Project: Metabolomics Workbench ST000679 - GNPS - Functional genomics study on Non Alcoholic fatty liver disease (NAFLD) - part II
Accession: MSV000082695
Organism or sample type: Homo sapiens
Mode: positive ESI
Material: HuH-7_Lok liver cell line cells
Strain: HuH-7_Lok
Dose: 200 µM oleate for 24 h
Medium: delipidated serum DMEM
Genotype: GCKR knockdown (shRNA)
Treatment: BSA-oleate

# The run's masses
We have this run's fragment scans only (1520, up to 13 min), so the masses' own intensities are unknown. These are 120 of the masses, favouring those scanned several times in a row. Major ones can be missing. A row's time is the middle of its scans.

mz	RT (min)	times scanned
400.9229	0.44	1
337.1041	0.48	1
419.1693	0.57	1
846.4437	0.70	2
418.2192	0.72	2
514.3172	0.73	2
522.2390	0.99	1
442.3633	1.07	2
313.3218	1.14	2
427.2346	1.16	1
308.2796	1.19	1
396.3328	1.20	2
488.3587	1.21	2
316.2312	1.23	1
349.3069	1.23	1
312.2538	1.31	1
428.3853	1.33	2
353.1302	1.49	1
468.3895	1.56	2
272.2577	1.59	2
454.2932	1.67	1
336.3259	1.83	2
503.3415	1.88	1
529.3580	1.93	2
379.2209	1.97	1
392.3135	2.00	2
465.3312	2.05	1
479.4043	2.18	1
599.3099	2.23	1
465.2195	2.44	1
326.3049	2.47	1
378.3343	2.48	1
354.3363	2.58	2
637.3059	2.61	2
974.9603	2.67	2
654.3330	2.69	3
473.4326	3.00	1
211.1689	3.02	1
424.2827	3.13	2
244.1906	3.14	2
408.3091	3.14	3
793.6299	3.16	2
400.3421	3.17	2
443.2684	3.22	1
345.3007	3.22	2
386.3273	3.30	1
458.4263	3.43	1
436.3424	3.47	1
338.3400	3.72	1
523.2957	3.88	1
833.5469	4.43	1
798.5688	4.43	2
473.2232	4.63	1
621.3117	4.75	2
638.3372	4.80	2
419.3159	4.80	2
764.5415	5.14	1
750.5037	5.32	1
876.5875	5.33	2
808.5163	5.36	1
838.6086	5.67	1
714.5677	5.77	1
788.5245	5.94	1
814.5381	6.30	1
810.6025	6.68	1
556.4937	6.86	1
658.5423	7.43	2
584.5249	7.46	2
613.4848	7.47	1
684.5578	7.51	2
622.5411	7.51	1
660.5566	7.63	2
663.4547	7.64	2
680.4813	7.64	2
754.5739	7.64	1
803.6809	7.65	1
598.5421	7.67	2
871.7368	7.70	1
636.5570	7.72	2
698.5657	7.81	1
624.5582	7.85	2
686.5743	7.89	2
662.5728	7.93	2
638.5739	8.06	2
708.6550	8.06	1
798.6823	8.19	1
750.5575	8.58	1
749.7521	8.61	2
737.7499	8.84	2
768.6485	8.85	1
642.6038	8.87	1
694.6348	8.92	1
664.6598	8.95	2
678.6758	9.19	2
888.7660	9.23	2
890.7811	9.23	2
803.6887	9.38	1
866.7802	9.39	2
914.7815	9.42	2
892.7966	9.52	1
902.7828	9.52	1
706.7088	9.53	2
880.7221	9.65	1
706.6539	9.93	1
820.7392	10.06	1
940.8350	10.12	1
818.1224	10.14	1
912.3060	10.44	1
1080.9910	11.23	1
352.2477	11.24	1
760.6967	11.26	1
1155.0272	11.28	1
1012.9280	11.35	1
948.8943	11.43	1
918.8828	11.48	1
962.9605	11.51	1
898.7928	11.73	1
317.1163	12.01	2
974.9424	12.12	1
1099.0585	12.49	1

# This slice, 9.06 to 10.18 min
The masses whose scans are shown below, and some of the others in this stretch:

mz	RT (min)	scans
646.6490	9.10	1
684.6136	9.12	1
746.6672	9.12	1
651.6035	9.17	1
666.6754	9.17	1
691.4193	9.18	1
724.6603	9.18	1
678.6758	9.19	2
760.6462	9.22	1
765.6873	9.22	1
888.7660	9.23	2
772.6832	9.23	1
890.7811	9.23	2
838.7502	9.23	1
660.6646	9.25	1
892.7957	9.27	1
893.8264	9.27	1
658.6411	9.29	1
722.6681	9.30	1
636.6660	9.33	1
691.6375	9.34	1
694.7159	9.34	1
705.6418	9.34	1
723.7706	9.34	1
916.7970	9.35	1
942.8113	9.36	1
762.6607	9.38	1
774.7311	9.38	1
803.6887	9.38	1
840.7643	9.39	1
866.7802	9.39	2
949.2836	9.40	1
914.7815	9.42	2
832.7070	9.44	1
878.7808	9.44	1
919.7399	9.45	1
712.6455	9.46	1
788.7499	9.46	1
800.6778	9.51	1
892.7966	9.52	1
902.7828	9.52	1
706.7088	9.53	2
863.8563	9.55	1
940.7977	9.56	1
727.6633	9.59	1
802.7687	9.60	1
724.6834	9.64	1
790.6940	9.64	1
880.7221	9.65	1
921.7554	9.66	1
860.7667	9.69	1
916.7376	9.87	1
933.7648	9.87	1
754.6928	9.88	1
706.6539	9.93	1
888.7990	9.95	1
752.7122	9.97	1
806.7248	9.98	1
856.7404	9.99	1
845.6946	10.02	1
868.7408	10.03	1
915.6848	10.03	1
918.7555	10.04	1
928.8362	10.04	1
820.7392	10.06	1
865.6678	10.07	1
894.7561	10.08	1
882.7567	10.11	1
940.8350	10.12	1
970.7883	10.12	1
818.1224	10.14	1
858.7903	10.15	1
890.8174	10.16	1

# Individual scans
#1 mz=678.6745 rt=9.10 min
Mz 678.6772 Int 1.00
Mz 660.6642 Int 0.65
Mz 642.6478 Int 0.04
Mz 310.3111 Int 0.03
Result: A weak lead: Cer 44:1;O2, C44H87NO3, [M+H]+.
Peak assignments: 678.6772 = precursor; 660.6642 = C44H86NO2+; 310.3111 = C20H40NO+

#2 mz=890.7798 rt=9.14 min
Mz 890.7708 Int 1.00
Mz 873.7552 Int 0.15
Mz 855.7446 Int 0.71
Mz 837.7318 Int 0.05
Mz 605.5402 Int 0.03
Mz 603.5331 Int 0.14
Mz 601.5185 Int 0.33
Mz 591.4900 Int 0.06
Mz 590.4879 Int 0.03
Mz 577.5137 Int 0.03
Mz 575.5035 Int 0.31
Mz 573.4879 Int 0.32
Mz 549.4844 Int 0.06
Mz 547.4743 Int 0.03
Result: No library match. Formula: undetermined. Precursor loses NH3 to 873.7552, H2O + NH3 to 855.7446.

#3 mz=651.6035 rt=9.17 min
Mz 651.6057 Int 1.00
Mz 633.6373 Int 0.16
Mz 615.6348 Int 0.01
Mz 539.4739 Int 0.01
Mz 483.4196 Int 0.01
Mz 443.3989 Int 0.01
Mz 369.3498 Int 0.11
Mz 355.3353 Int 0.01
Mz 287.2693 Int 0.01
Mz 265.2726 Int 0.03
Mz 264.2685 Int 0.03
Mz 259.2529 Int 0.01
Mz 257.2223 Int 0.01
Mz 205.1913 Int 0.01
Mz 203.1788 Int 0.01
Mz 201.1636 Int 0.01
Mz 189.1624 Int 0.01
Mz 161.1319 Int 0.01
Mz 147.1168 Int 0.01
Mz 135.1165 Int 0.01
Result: Tentative composition C43H80NaO2+. Another ion of the same compound would help confirm this.

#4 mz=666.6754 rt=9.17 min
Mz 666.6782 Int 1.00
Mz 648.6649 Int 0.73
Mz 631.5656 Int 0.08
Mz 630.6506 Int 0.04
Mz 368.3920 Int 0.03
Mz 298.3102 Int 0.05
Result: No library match. Tentative formulas, best first: C43H88NO3+ 0.93. If right, neutral C43H87NO3, [M+H]+. If C43H88NO3+: peaks explained: 648.6649 C43H86NO2+, 298.3102 C19H40NO+. Precursor loses H2O to 648.6649.

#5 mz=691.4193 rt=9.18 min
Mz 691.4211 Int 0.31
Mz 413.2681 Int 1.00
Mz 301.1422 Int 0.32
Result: Ion C40H60NaO8+, likely [M+Na]+ of C40H60O8; structure open.

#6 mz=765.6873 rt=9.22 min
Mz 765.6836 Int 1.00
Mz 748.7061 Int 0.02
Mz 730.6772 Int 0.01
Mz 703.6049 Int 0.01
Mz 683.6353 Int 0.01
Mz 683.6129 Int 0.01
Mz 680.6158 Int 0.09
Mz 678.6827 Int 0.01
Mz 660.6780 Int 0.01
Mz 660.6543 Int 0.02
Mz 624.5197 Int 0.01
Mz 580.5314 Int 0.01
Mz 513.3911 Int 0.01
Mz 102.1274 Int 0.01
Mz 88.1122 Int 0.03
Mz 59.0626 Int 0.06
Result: Tentative composition C50H89N2O3+. Another ion of the same compound would help confirm this.
Peak assignments: 765.6836 = precursor; 683.6353 = C46H83O3+; 683.6129 = C49H79O+; 680.6158 = C49H78N+; 580.5314 = C39H68N2O+•; 102.1274 = C6H16N+; 88.1122 = C5H14N+

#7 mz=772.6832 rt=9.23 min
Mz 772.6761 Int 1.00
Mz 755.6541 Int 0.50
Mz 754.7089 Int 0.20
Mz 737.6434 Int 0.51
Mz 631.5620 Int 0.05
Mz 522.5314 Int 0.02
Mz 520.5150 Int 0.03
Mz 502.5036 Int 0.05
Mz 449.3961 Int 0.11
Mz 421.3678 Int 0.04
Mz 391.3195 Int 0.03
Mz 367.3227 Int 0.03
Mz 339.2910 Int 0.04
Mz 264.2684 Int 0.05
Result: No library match. Formula: undetermined. Precursor loses NH3 to 755.6541, H2O + NH3 to 737.6434.

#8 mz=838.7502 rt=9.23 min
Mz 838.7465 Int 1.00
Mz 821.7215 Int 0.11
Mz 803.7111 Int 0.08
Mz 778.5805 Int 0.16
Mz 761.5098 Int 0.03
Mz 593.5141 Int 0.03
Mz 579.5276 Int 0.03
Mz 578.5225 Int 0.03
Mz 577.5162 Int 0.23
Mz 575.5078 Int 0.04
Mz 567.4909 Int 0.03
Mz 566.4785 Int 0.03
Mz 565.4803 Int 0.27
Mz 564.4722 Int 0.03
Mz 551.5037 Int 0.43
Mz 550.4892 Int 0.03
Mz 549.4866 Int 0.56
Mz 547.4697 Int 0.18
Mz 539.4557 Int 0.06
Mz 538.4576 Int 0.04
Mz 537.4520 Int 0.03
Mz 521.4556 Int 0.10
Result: Ion C51H100NO7+, likely [M+NH4]+ of C51H96O7; structure open.
Peak assignments: 838.7465 = precursor; 821.7215 = C51H97O7+; 803.7111 = C51H95O6+; 593.5141 = C37H69O5+; 566.4785 = C34H64NO5+; 565.4803 = C35H65O5+; 551.5037 = C35H67O4+; 549.4866 = C35H65O4+; 537.4520 = C33H61O5+; 521.4556 = C33H61O4+

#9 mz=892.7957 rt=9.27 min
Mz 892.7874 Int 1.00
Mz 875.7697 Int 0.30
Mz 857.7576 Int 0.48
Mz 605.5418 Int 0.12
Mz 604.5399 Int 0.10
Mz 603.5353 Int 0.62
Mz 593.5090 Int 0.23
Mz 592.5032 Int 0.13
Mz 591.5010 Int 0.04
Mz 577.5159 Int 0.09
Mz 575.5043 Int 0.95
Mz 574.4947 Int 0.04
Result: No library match. Formula: undetermined. Precursor loses NH3 to 875.7697, H2O + NH3 to 857.7576.

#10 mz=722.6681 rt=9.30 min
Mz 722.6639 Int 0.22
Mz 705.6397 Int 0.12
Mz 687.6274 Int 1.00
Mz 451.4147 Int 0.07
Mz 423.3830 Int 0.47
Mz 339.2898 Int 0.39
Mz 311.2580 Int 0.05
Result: DG 18:1_24:1, C45H84O5, [M+NH4]+; diacylglycerol by its class-specific fragments.
Peak assignments: 722.6639 = precursor; 705.6397 = C45H85O5+; 687.6274 = C45H83O4+; 451.4147 = C29H55O3+; 423.3830 = C27H51O3+; 339.2898 = C21H39O3+; 311.2580 = C19H35O3+

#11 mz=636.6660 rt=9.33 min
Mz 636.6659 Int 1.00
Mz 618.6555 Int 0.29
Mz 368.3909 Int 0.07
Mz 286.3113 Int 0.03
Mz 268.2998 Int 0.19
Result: [M+H]+ of C42H85NO2; a weak lead is N-[(2S,3R)-3-hydroxyoctadecan-2-yl]tetracosanamide, CCCCCCCCCCCCCCCCCCCCCCCC(=O)NC(C)C(O)CCCCCCCCCCCCCCC or something close to it.
Peak assignments: 636.6659 = precursor; 618.6555 = C42H84NO+; 286.3113 = C18H40NO+; 268.2998 = C18H38N+

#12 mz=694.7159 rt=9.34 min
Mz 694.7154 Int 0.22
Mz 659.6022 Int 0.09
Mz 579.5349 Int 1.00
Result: Reads as inorganic or metal-containing ion.

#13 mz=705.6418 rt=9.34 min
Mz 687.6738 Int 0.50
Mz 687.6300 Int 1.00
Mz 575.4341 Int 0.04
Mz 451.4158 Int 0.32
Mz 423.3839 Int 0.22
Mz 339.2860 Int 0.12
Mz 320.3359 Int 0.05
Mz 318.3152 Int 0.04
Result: Comes out with scan 10, and together they fit one molecule, C45H84O5, as [M+NH4]+ there and [M+H]+ here. That would make the ion C45H85O5+.
Peak assignments: 687.6300 = C45H83O4+; 451.4158 = C29H55O3+; 423.3839 = C27H51O3+

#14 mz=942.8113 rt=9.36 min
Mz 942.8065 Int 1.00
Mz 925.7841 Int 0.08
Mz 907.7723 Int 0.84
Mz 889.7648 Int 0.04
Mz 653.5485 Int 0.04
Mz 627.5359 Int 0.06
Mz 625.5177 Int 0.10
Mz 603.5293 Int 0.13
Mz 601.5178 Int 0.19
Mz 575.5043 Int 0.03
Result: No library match. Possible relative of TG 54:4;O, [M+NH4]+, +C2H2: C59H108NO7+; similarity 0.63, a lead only. Formula: undetermined. Precursor loses NH3 to 925.7841, H2O + NH3 to 907.7723.

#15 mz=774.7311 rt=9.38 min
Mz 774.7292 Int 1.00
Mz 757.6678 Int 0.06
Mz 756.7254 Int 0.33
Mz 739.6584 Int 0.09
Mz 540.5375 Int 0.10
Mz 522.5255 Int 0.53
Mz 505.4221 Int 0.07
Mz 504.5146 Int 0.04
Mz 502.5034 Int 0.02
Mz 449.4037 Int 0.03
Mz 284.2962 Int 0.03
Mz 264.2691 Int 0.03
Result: Ion C50H96NO4+, likely [M+H]+ of C50H95NO4; structure open. This scan alone may not settle the call.
Peak assignments: 774.7292 = precursor; 756.7254 = C50H94NO3+; 540.5375 = C34H70NO3+; 522.5255 = C34H68NO2+; 504.5146 = C34H66NO+; 284.2962 = C18H38NO+; 264.2691 = C18H34N+

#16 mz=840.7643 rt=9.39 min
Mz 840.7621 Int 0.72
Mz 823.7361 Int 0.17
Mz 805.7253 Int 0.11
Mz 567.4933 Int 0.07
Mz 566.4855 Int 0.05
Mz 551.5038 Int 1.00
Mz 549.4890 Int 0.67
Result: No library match. Formula: undetermined. Precursor loses NH3 to 823.7361, H2O + NH3 to 805.7253.

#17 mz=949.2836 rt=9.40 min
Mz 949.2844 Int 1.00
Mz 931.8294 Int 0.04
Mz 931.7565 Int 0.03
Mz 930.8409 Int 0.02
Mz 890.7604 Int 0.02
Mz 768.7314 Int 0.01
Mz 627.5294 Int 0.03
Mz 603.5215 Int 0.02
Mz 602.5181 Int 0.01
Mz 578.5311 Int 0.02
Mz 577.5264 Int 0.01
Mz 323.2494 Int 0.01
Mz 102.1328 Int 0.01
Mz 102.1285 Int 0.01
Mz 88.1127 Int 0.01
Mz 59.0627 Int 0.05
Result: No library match. Formula: undetermined. Small ions: 102.1285 C6H16N+, 88.1127 C5H14N+.

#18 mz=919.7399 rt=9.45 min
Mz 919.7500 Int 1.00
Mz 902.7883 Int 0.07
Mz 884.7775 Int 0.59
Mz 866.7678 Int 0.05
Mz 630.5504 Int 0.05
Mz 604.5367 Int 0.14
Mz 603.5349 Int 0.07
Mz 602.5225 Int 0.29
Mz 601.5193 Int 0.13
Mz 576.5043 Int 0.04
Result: Tentative composition C57H100NaO7+. Another ion of the same compound would help confirm this.

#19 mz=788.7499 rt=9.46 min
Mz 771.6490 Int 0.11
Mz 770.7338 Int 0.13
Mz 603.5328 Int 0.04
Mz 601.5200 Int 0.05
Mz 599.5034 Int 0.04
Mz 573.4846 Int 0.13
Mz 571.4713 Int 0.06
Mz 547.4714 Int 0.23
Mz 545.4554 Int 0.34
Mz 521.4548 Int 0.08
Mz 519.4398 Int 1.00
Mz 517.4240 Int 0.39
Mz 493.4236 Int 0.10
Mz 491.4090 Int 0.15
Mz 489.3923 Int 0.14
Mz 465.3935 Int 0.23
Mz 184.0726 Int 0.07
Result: Tentative composition C51H98NO4+.
Peak assignments: 603.5328 = C39H71O4+; 547.4714 = C35H63O4+; 521.4548 = C33H61O4+; 519.4398 = C33H59O4+; 493.4236 = C31H57O4+; 491.4090 = C31H55O4+; 465.3935 = C29H53O4+

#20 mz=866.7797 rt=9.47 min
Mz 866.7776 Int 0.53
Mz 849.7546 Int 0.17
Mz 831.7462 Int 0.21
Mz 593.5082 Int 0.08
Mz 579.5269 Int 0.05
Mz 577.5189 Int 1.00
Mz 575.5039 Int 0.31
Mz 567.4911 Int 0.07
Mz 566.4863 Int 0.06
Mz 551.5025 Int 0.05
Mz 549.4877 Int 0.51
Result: Ion C53H104NO7+, likely [M+NH4]+ of C53H100O7; structure open. Likely class: Glycerolipids.
Peak assignments: 866.7776 = precursor; 849.7546 = C53H101O7+; 831.7462 = C53H99O6+; 577.5189 = C37H69O4+; 551.5025 = C35H67O4+; 549.4877 = C35H65O4+

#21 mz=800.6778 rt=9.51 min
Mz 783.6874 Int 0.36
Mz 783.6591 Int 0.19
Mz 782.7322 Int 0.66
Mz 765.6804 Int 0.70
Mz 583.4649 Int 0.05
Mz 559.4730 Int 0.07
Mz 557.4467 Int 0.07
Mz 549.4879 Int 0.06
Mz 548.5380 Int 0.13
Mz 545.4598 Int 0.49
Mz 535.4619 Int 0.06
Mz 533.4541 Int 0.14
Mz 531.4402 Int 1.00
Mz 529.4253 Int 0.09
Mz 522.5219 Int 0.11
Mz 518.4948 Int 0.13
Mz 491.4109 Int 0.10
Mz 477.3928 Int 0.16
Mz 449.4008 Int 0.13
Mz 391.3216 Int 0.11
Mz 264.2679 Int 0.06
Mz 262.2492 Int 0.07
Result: Level 3: TG 47:5 | C50H86O6 | [M+NH4]+. Only the total of carbons and double bonds is known.
Peak assignments: 559.4730 = C36H63O4+; 549.4879 = C35H65O4+; 548.5380 = C36H70NO2+; 533.4541 = C34H61O4+; 531.4402 = C34H59O4+; 529.4253 = C34H57O4+; 518.4948 = C34H64NO2+; 491.4109 = C31H55O4+; 477.3928 = C30H53O4+; 449.4008 = C29H53O3+; 391.3216 = C25H43O3+; 264.2679 = C18H34N+

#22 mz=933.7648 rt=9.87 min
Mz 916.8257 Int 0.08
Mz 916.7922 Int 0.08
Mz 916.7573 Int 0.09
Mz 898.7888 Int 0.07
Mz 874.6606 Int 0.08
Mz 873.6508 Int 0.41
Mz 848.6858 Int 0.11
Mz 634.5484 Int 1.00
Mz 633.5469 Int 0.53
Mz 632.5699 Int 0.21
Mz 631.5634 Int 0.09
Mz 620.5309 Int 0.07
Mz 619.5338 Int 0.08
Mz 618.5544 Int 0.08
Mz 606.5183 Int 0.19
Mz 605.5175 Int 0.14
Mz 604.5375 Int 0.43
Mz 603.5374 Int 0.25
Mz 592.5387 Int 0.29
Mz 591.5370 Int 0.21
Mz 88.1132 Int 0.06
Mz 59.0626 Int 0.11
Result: Composition C59H101N2O6+; not identified further. Another ion of the same compound would help confirm this.

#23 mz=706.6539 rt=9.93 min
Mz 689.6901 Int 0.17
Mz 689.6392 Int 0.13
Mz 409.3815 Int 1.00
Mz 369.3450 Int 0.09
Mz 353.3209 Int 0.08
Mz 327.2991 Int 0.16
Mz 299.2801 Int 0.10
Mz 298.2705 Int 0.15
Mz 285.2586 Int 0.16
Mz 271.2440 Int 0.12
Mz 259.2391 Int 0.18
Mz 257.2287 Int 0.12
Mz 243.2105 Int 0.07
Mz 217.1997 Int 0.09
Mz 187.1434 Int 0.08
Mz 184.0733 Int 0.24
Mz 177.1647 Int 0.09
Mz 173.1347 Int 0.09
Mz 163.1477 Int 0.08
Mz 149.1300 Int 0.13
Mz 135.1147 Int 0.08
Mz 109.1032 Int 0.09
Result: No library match. Formula: undetermined. Small ions: 163.1477 C12H19+.

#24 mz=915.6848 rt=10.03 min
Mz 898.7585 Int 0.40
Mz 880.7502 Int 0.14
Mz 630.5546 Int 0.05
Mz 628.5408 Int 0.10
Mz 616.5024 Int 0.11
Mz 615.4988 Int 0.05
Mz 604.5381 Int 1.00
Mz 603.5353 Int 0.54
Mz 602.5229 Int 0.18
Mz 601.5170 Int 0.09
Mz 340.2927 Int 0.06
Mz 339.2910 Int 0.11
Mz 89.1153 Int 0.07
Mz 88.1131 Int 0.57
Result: Composition C57H96KO6+; not identified further. Another ion of the same compound would help confirm this.

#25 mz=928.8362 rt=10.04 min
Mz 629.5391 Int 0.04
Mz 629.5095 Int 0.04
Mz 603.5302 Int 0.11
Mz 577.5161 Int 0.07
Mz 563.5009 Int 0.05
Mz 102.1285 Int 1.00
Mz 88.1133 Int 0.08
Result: Composition C59H110NO6+; not identified further. Likely class: Glycerolipids. This scan alone may not settle the call.

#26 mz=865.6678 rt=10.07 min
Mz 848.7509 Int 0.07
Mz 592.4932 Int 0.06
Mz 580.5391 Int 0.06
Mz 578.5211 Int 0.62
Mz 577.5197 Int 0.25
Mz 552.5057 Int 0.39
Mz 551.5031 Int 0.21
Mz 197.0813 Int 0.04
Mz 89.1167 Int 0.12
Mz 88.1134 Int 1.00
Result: Tentative composition C53H94KO6+. Another ion of the same compound would help confirm this.
Peak assignments: 578.5211 = C39H71K+•; 577.5197 = C37H69O4+; 551.5031 = C35H67O4+; 197.0813 = C10H13O4+

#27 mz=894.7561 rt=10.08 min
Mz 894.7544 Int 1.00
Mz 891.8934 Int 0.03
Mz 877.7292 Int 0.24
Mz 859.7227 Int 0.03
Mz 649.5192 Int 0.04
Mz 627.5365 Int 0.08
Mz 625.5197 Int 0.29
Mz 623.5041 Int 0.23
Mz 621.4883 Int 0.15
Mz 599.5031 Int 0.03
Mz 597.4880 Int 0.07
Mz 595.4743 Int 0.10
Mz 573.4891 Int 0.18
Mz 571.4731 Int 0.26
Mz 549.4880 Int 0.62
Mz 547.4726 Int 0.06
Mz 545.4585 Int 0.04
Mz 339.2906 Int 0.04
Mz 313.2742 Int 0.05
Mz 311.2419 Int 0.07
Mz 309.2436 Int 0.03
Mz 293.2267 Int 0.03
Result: Lipid: TG 54:7 (C57H96O6, [M+NH4]+).
Peak assignments: 894.7544 = precursor; 877.7292 = C57H97O6+; 649.5192 = C43H69O4+; 627.5365 = C41H71O4+; 625.5197 = C41H69O4+; 623.5041 = C41H67O4+; 621.4883 = C41H65O4+; 599.5031 = C39H67O4+; 597.4880 = C39H65O4+; 595.4743 = C39H63O4+; 573.4891 = C37H65O4+; 571.4731 = C37H63O4+; 549.4880 = C35H65O4+; 547.4726 = C35H63O4+; 545.4585 = C35H61O4+; 339.2906 = C21H39O3+; 313.2742 = C19H37O3+; 309.2436 = C19H33O3+; 293.2267 = C22H29+

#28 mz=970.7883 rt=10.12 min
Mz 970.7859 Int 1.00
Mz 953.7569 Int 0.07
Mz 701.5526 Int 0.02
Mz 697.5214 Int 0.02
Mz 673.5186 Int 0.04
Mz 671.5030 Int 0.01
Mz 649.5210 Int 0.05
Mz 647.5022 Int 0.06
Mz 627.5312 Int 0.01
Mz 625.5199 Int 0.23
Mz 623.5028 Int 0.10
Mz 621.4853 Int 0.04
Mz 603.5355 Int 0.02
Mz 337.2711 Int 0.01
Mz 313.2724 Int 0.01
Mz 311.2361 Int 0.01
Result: Lipid: TG 60:11 (C63H100O6, [M+NH4]+).
Peak assignments: 970.7859 = precursor; 953.7569 = C63H101O6+; 701.5526 = C47H73O4+; 697.5214 = C47H69O4+; 673.5186 = C45H69O4+; 671.5030 = C45H67O4+; 649.5210 = C43H69O4+; 647.5022 = C43H67O4+; 625.5199 = C41H69O4+; 623.5028 = C41H67O4+; 621.4853 = C41H65O4+; 603.5355 = C39H71O4+; 313.2724 = C19H37O3+; 311.2361 = C22H31O+

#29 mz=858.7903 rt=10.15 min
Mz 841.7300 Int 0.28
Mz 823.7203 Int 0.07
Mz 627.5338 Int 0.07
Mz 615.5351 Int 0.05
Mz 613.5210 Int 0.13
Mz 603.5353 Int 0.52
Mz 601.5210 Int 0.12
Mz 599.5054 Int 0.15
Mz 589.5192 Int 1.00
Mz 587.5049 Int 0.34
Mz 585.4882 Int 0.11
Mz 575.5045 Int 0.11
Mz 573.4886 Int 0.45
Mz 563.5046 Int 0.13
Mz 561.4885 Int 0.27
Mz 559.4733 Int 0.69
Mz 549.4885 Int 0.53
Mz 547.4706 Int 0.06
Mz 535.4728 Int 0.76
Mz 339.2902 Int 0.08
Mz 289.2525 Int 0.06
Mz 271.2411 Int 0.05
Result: Tentative composition C55H104NO5+.
Peak assignments: 615.5351 = C40H71O4+; 603.5353 = C39H71O4+; 601.5210 = C39H69O4+; 589.5192 = C38H69O4+; 587.5049 = C38H67O4+; 575.5045 = C37H67O4+; 573.4886 = C37H65O4+; 563.5046 = C36H67O4+; 561.4885 = C36H65O4+; 559.4733 = C36H63O4+; 549.4885 = C35H65O4+; 547.4706 = C35H63O4+; 535.4728 = C34H63O4+; 339.2902 = C21H39O3+; 289.2525 = C20H33O+; 271.2411 = C20H31+

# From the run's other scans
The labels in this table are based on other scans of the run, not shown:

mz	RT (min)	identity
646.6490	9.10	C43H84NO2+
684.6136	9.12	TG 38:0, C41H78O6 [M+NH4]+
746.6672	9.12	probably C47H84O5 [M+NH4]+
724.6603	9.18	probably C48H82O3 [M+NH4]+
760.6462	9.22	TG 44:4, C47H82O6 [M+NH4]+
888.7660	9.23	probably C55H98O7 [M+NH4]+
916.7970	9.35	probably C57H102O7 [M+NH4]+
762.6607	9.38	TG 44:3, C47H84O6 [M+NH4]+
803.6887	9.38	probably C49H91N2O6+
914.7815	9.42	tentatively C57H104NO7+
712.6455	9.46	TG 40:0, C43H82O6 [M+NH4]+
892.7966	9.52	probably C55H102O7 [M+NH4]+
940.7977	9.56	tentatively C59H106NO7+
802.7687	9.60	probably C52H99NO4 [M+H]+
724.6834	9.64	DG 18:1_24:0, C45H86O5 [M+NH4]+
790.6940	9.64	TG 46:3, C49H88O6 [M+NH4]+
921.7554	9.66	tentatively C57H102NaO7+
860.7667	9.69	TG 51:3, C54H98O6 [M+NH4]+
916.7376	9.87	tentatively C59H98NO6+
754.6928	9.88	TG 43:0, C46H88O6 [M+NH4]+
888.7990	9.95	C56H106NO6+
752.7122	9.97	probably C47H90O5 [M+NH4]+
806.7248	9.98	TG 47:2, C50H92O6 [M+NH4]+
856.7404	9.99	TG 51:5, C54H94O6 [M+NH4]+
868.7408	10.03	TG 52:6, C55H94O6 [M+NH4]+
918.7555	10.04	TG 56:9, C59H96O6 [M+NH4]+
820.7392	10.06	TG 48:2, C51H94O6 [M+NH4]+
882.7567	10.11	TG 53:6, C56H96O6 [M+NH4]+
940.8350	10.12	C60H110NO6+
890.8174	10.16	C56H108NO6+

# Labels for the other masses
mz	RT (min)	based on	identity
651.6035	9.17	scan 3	tentatively C43H80NaO2+
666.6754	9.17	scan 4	unknown
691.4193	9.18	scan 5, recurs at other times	probably C40H60O8 [M+Na]+ (perhaps background, or a peak's tail)
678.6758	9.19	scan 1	tentatively Cer 44:1;O2, C44H87NO3 [M+H]+
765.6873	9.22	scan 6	tentatively C50H89N2O3+
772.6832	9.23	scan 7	unknown
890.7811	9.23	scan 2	unknown
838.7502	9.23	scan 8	probably C51H96O7 [M+NH4]+
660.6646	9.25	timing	probably [M+H-H2O]+ of the molecule that gives 678.6758 (tentatively Cer 44:1;O2)
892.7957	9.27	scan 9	unknown
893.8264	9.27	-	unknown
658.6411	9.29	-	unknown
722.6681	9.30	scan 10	DG 18:1_24:1, C45H84O5 [M+NH4]+
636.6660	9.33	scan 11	tentatively N-[(2S,3R)-3-hydroxyoctadecan-2-yl]tetracosanamide or an isomer, C42H85NO2 [M+H]+
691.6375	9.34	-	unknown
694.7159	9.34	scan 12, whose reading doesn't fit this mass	unknown
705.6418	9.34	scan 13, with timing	probably [M+H]+ of the molecule that gives 722.6681 (DG 18:1_24:1)
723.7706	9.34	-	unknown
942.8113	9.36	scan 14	unknown
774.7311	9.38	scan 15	probably C50H95NO4 [M+H]+
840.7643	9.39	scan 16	unknown
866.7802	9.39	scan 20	probably C53H100O7 [M+NH4]+
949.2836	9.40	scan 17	unknown
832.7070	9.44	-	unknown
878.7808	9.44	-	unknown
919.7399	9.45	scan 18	tentatively C57H100NaO7+
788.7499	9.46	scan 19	tentatively C51H98NO4+
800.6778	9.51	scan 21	TG 47:5, C50H86O6 [M+NH4]+
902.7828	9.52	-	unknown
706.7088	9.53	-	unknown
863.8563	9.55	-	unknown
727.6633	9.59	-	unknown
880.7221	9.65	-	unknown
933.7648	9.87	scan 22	probably C59H101N2O6+
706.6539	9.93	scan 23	unknown
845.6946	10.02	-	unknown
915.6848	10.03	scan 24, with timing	probably [M+K]+ of the molecule that gives 894.7561 (TG 54:7)
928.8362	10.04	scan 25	probably C59H110NO6+
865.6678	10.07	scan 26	tentatively C53H94KO6+
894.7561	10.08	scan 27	TG 54:7, C57H96O6 [M+NH4]+
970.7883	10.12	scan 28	TG 60:11, C63H100O6 [M+NH4]+
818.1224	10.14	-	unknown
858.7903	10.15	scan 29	tentatively C55H104NO5+

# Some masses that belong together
- At 9.19 min, 2 masses probably come from one molecule, tentatively Cer 44:1;O2 (C44H87NO3): 678.6758 [M+H]+ and 660.6646 [M+H-H2O]+.
- At 9.30 min, 2 masses probably come from one molecule, DG 18:1_24:1 (C45H84O5): 722.6681 [M+NH4]+ and 705.6418 [M+H]+.
- At 10.08 min, 2 masses probably come from one molecule, TG 54:7 (C57H96O6): 894.7561 [M+NH4]+ and 915.6848 [M+K]+.